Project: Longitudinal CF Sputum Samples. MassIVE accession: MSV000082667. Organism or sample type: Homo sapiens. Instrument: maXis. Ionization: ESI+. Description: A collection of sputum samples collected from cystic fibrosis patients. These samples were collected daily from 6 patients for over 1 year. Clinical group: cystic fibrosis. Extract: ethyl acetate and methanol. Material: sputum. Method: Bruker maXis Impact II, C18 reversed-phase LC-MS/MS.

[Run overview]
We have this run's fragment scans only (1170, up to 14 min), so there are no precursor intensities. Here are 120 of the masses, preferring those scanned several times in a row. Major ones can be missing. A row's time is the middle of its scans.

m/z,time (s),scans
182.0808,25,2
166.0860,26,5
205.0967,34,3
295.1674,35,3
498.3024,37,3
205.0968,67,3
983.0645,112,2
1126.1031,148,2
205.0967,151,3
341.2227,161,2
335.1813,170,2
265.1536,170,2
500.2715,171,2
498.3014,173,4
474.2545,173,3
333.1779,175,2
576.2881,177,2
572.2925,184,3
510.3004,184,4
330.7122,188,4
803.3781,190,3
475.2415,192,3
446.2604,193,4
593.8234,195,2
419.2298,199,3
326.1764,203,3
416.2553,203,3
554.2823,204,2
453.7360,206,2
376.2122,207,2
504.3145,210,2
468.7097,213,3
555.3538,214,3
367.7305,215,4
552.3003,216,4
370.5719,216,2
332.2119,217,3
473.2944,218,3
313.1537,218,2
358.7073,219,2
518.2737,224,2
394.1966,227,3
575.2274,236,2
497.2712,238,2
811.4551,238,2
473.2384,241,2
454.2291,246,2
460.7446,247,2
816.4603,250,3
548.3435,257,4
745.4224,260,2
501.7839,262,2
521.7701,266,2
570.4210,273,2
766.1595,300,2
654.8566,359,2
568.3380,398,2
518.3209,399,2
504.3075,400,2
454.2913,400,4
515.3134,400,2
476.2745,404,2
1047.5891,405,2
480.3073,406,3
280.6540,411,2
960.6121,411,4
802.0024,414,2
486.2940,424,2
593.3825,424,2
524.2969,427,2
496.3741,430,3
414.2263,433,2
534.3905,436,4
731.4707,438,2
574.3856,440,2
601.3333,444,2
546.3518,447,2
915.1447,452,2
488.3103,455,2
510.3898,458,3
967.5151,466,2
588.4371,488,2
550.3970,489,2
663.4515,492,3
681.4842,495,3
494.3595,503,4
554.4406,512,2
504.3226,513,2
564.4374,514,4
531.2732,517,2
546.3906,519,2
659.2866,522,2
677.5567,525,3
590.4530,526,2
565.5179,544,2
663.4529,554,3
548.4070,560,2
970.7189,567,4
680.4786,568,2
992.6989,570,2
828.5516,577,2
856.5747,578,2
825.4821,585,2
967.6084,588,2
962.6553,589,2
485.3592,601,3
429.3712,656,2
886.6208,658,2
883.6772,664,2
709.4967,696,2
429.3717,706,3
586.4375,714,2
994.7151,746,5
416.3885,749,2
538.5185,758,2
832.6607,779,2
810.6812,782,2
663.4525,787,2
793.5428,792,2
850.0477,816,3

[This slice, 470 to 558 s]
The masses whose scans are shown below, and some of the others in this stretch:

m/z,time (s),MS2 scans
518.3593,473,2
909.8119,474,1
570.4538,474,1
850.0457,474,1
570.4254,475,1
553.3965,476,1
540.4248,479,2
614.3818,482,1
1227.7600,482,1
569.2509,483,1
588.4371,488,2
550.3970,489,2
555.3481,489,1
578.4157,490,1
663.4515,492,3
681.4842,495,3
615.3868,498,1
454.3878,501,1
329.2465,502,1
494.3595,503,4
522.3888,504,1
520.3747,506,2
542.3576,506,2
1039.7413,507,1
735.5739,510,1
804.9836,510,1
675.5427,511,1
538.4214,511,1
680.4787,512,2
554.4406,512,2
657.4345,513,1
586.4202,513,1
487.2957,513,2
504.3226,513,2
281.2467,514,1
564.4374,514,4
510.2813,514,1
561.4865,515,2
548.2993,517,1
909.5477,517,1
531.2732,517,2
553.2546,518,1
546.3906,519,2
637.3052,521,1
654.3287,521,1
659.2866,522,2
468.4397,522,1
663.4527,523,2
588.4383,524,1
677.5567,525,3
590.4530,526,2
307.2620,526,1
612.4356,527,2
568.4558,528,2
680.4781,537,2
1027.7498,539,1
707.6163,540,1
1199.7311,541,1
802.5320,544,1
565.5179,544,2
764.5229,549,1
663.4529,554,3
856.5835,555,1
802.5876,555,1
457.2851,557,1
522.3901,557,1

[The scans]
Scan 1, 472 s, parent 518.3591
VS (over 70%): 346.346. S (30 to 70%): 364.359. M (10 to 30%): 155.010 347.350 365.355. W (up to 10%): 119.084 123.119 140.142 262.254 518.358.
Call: Tentatively the lipid LPE O-22:3 (C27H52NO6P, [M+H]+). This scan alone may not settle the call. Estimated probability 0.69.
Assigned peaks: 140.142 = C9H18N+; 155.010 = C3H8O5P+; 346.346 = C24H44N+ loss of C3H9O6P; 518.358 = C27H53NO6P+ (precursor)

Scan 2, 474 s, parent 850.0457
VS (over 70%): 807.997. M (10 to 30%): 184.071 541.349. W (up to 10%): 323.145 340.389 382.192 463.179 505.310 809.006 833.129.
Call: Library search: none. No confident formula. Mass differences fit C3H6 to 807.997.

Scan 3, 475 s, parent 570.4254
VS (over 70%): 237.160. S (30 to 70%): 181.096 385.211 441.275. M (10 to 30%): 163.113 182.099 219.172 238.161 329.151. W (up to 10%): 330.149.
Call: Ion formula C34H56N3O4+; adduct and structure open. Another ion of the same compound would help confirm this. Estimated probability 0.92.
Assigned peaks: 181.096 = C9H13N2O2+; 219.172 = C13H21N3+•; 237.160 = C13H21N2O2+; 385.211 = C22H29N2O4+ loss of C12H27N; 441.275 = C26H37N2O4+ loss of C8H19N

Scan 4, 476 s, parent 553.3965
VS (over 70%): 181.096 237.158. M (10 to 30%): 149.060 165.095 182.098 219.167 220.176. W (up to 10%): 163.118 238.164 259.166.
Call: Ion formula C34H53N2O4+; adduct and structure open. This scan alone may not settle the call.

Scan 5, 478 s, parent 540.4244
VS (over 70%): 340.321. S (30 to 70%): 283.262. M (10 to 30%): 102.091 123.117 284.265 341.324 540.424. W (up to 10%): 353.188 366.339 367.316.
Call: C31H58NO6+; most likely C31H57NO6 as [M+H]+. No structure assigned. Estimated probability 0.79.
Assigned peaks: 102.091 = C5H12NO+; 123.117 = C9H15+; 283.262 = C18H35O2+; 340.321 = C21H42NO2+; 540.424 = C31H58NO6+ (precursor)
Ranked candidates for C31H57NO6 [M+H]+: CCCCCCCCCCCCCCCC(=O)OCCN1C(C)(C)CC(OC(=O)CCC(=O)O)CC1(C)C (in silico): 0.23; something else: 0.77

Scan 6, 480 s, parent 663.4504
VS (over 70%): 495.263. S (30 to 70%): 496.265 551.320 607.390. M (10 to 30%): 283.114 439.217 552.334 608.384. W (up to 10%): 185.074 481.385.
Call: Ion formula C42H64O4P+; adduct and structure open. This scan alone may not settle the call.

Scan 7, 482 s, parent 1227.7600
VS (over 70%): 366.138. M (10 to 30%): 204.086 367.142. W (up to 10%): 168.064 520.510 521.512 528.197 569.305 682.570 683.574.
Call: [M+H]+ of C60H110N2O23; a weak lead is CCCCCCCCCCCCCC=CC(O)C(COC1OC(CO)C(OC2OC(CO)C(OC3OC(CO)C(O)C(O)C3NC(C)=O)C(OC3OC(CO)C(O)C(O)C3O)C2O)C(O)C1O)NC(=O)CCCCCCCCCCCCCCC or something close to it. Estimated probability 0.51.
Assigned peaks: 168.064 = C8H10NO3+; 204.086 = C8H14NO5+; 366.138 = C14H24NO10+

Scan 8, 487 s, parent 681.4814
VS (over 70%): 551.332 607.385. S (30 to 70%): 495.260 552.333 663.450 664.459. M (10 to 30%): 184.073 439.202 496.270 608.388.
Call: Best ion formula, uncertain: C42H67NO4P+. What was isolated is the M+1 isotope of that ion.

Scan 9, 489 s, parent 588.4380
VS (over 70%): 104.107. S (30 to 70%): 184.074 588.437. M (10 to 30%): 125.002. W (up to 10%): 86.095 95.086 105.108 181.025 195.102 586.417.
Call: C32H63NO6P+; most likely C32H64NO7P as [M+H-H2O]+. No structure assigned. Estimated probability 0.74.
Assigned peaks: 95.086 = C7H11+; 104.107 = C5H14NO+; 181.025 = C5H10O5P+; 184.074 = C5H15NO4P+; 588.437 = C32H63NO6P+ (precursor)

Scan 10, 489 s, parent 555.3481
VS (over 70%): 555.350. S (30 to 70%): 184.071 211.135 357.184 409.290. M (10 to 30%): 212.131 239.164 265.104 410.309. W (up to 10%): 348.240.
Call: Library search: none. No confident formula. Mass differences fit C6H10O4 to 409.290.

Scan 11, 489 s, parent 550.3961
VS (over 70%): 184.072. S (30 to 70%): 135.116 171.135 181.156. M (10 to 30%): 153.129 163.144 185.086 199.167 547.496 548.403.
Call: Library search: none. No confident formula. Fragments with one fitting formula: 163.144 C7H19N2O2+, 135.116 C10H15+.

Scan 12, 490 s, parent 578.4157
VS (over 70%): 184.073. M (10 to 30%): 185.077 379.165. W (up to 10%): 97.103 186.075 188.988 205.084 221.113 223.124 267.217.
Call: Tentatively the lipid PC O-22:1 (C30H60NO7P, [M+H]+). Estimated probability 0.58.
Assigned peaks: 184.073 = C5H15NO4P+

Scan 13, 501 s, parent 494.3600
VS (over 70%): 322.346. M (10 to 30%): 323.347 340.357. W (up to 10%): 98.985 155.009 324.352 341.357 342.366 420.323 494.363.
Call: Lipid LPE O-20:1 (C25H52NO6P, [M+H]+), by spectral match. Class: ether lysophosphatidylethanolamine.
Assigned peaks: 155.009 = C3H8O5P+; 322.346 = C22H44N+ loss of C3H9O6P; 340.357 = C22H46NO+ loss of C3H7O5P; 420.323 = C22H47NO4P+ loss of C3H6O2; 494.363 = C25H53NO6P+ (precursor)

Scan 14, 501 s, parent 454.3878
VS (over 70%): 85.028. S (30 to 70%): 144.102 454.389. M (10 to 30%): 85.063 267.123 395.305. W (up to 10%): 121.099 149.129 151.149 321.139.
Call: Ion formula C27H52NO4+; adduct and structure open. Estimated probability 0.98. Class: Fatty Acyls.
Assigned peaks: 85.028 = C4H5O2+; 144.102 = C7H14NO2+; 454.389 = C27H52NO4+ (precursor)

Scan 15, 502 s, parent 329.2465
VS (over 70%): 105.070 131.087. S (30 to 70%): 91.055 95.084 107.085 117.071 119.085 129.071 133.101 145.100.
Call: Ion formula C22H33O2+; adduct and structure open. This scan alone may not settle the call. Estimated probability 0.97.
Assigned peaks: 105.070 = C8H9+; 107.085 = C8H11+; 119.085 = C9H11+; 133.101 = C10H13+ loss of C12H20O2; 145.100 = C11H13+ loss of C11H20O2

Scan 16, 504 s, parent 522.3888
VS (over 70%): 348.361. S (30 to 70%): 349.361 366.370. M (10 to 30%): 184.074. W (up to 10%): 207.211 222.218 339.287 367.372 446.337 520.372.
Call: Best ion formula, uncertain: C27H57NO6P+. This scan alone may not settle the call.

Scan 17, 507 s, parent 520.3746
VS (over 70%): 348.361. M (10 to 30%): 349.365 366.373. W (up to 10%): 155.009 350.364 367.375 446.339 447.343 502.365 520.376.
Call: Probably LPE O-22:2, C27H54NO6P, as [M+H]+. Estimated probability 0.89.
Assigned peaks: 155.009 = C3H8O5P+; 348.361 = C24H46N+ loss of C3H9O6P; 366.373 = C24H48NO+ loss of C3H7O5P; 446.339 = C24H49NO4P+ loss of C3H6O2; 502.365 = C27H53NO5P+ loss of H2O; 520.376 = C27H55NO6P+ (precursor)

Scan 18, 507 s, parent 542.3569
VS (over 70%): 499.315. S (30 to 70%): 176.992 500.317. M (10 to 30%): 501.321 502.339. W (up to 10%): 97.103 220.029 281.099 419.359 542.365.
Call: Comes out with scan 17, and the two masses fit one molecule, C27H54NO6P, as [M+H]+ there and [M+Na]+ here. So this ion is probably C27H54NNaO6P+.
Assigned peaks: 176.992 = C3H7NaO5P+; 499.315 = C25H49NaO6P+ loss of C2H5N

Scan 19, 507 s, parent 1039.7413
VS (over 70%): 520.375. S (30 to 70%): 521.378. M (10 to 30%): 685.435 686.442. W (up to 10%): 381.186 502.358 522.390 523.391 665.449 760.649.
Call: Elutes with scan 17, and together they fit one molecule, C27H54NO6P, as [M+H]+ there and [2M+H]+ here. So this ion is probably C54H109N2O12P2+.

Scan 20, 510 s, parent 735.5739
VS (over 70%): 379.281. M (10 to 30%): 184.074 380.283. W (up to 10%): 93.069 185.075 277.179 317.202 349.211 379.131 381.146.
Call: Best ion formula, uncertain: C42H80NaO8+. Estimated probability 0.84.
Assigned peaks: 93.069 = C7H9+; 379.281 = C21H40NaO4+

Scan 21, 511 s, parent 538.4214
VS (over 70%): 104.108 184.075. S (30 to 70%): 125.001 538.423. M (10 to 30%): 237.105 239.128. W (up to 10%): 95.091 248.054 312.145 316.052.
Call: Ion formula C28H61NO6P+; adduct and structure open.

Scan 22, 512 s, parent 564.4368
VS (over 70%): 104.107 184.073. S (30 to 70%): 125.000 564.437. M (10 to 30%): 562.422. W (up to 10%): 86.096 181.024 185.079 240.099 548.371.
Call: Tentatively the lipid LPC O-22:1 (C30H62NO6P, [M+H]+). Estimated probability 0.94.
Assigned peaks: 86.096 = C5H12N+; 104.107 = C5H14NO+; 125.000 = C2H6O4P+; 184.073 = C5H15NO4P+; 240.099 = C8H19NO5P+; 564.437 = C30H63NO6P+ (precursor)

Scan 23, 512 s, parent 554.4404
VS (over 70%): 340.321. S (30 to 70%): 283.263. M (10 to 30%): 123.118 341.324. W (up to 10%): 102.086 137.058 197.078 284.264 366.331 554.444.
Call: Ion formula C32H60NO6+; adduct and structure open. Estimated probability 0.91. Class: Fatty Acyls. This scan alone may not settle the call.
Assigned peaks: 283.263 = C18H35O2+; 340.321 = C21H42NO2+; 554.444 = C32H60NO6+ (precursor)

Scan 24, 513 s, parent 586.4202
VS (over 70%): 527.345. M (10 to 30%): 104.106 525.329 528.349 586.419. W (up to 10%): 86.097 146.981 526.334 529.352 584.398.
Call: Appears at about the same time as scan 22, and the two masses fit one molecule, C30H62NO6P, as [M+H]+ there and [M+Na]+ here. Probably LPC O-22:1, C30H62NO6P, as [M+Na]+. Estimated probability 0.79.
Assigned peaks: 104.106 = C5H14NO+; 146.981 = C2H5NaO4P+; 527.345 = C27H53NaO6P+ loss of C3H9N; 586.419 = C30H62NNaO6P+ (precursor)

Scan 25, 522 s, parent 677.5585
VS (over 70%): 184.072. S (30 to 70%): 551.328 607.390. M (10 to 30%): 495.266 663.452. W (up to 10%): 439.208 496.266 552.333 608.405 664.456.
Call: SM 32:0;O2, C37H77N2O6P, [M+H]+; sphingomyelin by its class-specific fragments. Only the total of carbons and double bonds is known.
Assigned peaks: 184.072 = C5H15NO4P+

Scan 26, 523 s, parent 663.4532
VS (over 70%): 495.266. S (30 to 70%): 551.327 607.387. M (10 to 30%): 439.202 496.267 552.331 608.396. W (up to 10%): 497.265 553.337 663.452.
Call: Tris(2,4-di-tert-butylphenyl)phosphate, C42H63O4P, [M+H]+, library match (level 2). SMILES CC(C)(C)c1ccc(OP(=O)(Oc2ccc(C(C)(C)C)cc2C(C)(C)C)Oc2ccc(C(C)(C)C)cc2C(C)(C)C)c(C(C)(C)C)c1.
Assigned peaks: 439.202 = C26H32O4P+; 495.266 = C30H40O4P+ loss of C12H24; 551.327 = C34H48O4P+ loss of C8H16; 608.396 = C38H57O4P+•; 663.452 = C42H64O4P+ (precursor)

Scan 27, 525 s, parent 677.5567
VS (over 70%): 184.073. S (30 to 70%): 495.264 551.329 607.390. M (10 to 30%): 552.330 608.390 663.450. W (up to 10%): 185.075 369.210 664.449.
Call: sphingomyelin; SM 32:0;O2; C37H77N2O6P; [M+H]+.
Assigned peaks: 184.073 = C5H15NO4P+

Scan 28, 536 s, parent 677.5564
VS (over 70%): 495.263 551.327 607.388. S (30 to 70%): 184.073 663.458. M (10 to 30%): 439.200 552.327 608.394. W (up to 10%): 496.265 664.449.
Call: [M+H]+ of SM 32:0;O2, C37H77N2O6P (rule-based lipid annotation).
Assigned peaks: 184.073 = C5H15NO4P+

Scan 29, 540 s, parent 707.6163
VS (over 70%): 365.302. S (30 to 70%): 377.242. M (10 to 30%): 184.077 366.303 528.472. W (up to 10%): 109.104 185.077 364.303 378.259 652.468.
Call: Best ion formula, uncertain: C42H84NaO6+. This scan alone may not settle the call. Estimated probability 0.87.
Assigned peaks: 185.077 = C7H14NaO4+; 365.302 = C21H42NaO3+

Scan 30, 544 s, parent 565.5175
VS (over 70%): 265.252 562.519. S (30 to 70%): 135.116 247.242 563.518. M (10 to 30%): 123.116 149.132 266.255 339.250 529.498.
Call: Ion formula C36H69O4+; adduct and structure open. Estimated probability 1.00. Class: Fatty Acyls.
Assigned peaks: 123.116 = C9H15+; 135.116 = C10H15+; 149.132 = C11H17+; 247.242 = C18H31+; 265.252 = C18H33O+; 529.498 = C36H65O2+ loss of 2 H2O

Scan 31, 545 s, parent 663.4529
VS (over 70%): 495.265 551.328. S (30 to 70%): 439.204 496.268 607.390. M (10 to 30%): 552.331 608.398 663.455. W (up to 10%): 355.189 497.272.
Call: Neutral formula C42H63O4P ([M+H]+); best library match Tris(2,4-di-tert-butylphenyl)phosphate, SMILES CC(C)(C)c1ccc(OP(=O)(Oc2ccc(C(C)(C)C)cc2C(C)(C)C)Oc2ccc(C(C)(C)C)cc2C(C)(C)C)c(C(C)(C)C)c1.
Assigned peaks: 495.265 = C30H40O4P+ loss of C12H24; 551.328 = C34H48O4P+ loss of C8H16; 607.390 = C38H56O4P+ loss of C4H8; 608.398 = C38H57O4P+•; 663.455 = C42H64O4P+ (precursor)

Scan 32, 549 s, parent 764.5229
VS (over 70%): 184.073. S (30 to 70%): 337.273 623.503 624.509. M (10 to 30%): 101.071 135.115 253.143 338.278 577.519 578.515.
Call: Level 4: C43H75NO8P+.
Assigned peaks: 184.073 = C5H15NO4P+; 253.143 = C14H21O4+; 337.273 = C21H37O3+; 577.519 = C37H69O4+ loss of C6H6NO4P; 578.515 = C36H68NO4+ loss of C7H7O4P; 623.503 = C41H67O4+ loss of C2H8NO4P; 624.509 = C37H71NO4P+ loss of C6H4O4

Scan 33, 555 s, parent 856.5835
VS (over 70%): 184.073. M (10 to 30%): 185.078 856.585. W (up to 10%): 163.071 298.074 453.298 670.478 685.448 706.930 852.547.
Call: PC 42:9, C50H82NO8P, [M+H]+; phosphatidylcholine by its class-specific fragments.
Assigned peaks: 184.073 = C5H15NO4P+; 453.298 = C29H41O4+; 670.478 = C37H69NO7P+ loss of C13H14O; 856.585 = C50H83NO8P+ (precursor)

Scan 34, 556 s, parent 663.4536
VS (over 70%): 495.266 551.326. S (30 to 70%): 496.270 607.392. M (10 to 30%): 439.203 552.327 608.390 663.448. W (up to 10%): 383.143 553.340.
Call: Level 2: Tris(2,4-di-tert-butylphenyl)phosphate | C42H63O4P | [M+H]+ | CC(C)(C)c1ccc(OP(=O)(Oc2ccc(C(C)(C)C)cc2C(C)(C)C)Oc2ccc(C(C)(C)C)cc2C(C)(C)C)c(C(C)(C)C)c1. Class: Organic acids and derivatives > Organic phosphoric acids and derivatives.
Assigned peaks: 439.203 = C26H32O4P+; 495.266 = C30H40O4P+ loss of C12H24; 551.326 = C34H48O4P+ loss of C8H16; 663.448 = C42H64O4P+ (precursor)

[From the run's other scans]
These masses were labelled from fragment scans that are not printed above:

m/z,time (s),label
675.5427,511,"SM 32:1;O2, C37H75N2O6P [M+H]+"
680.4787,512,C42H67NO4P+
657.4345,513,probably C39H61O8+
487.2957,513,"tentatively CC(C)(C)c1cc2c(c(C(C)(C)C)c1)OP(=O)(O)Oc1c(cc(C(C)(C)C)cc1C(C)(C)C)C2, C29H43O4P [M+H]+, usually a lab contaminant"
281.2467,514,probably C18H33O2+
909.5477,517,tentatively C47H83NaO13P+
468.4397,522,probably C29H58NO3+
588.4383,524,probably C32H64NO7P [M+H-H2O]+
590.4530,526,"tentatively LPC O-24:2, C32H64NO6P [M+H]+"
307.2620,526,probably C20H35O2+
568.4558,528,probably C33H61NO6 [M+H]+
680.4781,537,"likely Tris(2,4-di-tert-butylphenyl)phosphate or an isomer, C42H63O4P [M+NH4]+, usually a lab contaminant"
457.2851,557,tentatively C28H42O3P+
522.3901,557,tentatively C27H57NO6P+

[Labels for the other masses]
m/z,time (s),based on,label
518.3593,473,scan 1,"tentatively LPE O-22:3, C27H52NO6P [M+H]+"
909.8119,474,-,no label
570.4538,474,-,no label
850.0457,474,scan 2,no label
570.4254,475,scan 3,probably C34H56N3O4+
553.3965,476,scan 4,probably C34H53N2O4+
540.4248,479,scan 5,probably C31H57NO6 [M+H]+
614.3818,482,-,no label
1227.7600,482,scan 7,"tentatively CCCCCCCCCCCCCC=CC(O)C(COC1OC(CO)C(OC2OC(CO)C(OC3OC(CO)C(O)C(O)C3NC(C)=O)C(OC3OC(CO)C(O)C(O)C3O)C2O)C(O)C1O)NC(=O)CCCCCCCCCCCCCCC or an isomer, C60H110N2O23 [M+H]+"
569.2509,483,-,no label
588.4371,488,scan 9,probably C32H64NO7P [M+H-H2O]+
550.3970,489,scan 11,no label
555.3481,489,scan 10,no label
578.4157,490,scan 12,"tentatively PC O-22:1, C30H60NO7P [M+H]+"
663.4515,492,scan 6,probably C42H64O4P+
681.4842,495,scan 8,perhaps an isotope peak of C42H67NO4P+
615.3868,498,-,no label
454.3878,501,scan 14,C27H52NO4+
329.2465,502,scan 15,probably C22H33O2+
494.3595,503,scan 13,"putatively LPE O-20:1, C25H52NO6P [M+H]+"
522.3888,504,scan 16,tentatively C27H57NO6P+
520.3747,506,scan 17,"likely LPE O-22:2, C27H54NO6P [M+H]+"
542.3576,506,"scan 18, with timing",probably [M+Na]+ of the molecule that gives 520.3747 (likely LPE O-22:2)
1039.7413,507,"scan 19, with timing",probably [2M+H]+ of the molecule that gives 520.3747 (likely LPE O-22:2)
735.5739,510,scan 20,tentatively C42H80NaO8+
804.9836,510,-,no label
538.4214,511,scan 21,probably C28H61NO6P+
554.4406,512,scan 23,probably C32H60NO6+
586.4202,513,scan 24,"likely LPC O-22:1, C30H62NO6P [M+Na]+"
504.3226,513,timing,"probably [M+NH4]+ of the molecule that gives 487.2957 (C29H43O4P), usually a lab contaminant"
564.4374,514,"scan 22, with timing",probably [M+H]+ of the molecule that gives 586.4202 (likely LPC O-22:1)
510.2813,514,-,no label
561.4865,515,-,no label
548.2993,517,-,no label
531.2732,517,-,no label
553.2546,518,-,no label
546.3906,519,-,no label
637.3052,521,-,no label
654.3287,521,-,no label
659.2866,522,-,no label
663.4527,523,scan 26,"putatively Tris(2,4-di-tert-butylphenyl)phosphate, C42H63O4P [M+H]+, usually a lab contaminant"
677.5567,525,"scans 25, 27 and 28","SM 32:0;O2, C37H77N2O6P [M+H]+"
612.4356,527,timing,probably [M+Na]+ of the molecule that gives 590.4530 (tentatively LPC O-24:2)
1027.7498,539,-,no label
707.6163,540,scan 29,tentatively C42H84NaO6+
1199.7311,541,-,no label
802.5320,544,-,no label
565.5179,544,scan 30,C36H69O4+
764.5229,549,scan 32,C43H75NO8P+
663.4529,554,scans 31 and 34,"putatively Tris(2,4-di-tert-butylphenyl)phosphate, C42H63O4P [M+H]+, usually a lab contaminant"
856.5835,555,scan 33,"PC 42:9, C50H82NO8P [M+H]+"
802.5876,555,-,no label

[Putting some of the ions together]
- At 506 s, 3 masses probably come from one molecule, likely LPE O-22:2 (C27H54NO6P): 520.3747 [M+H]+, 542.3576 [M+Na]+ and 1039.7413 [2M+H]+.
- At 513 s, 2 masses probably come from one molecule, likely LPC O-22:1 (C30H62NO6P): 586.4202 [M+Na]+ and 564.4374 [M+H]+.
- At 513 s, 2 masses probably come from one molecule, tentatively CC(C)(C)c1cc2c(c(C(C)(C)C)c1)OP(=O)(O)Oc1c(cc(C(C)(C)C)cc1C(C)(C)C)C2 (C29H43O4P), usually a lab contaminant: 487.2957 [M+H]+ and 504.3226 [M+NH4]+.
- At 526 s, 2 masses probably come from one molecule, tentatively LPC O-24:2 (C32H64NO6P): 590.4530 [M+H]+ and 612.4356 [M+Na]+.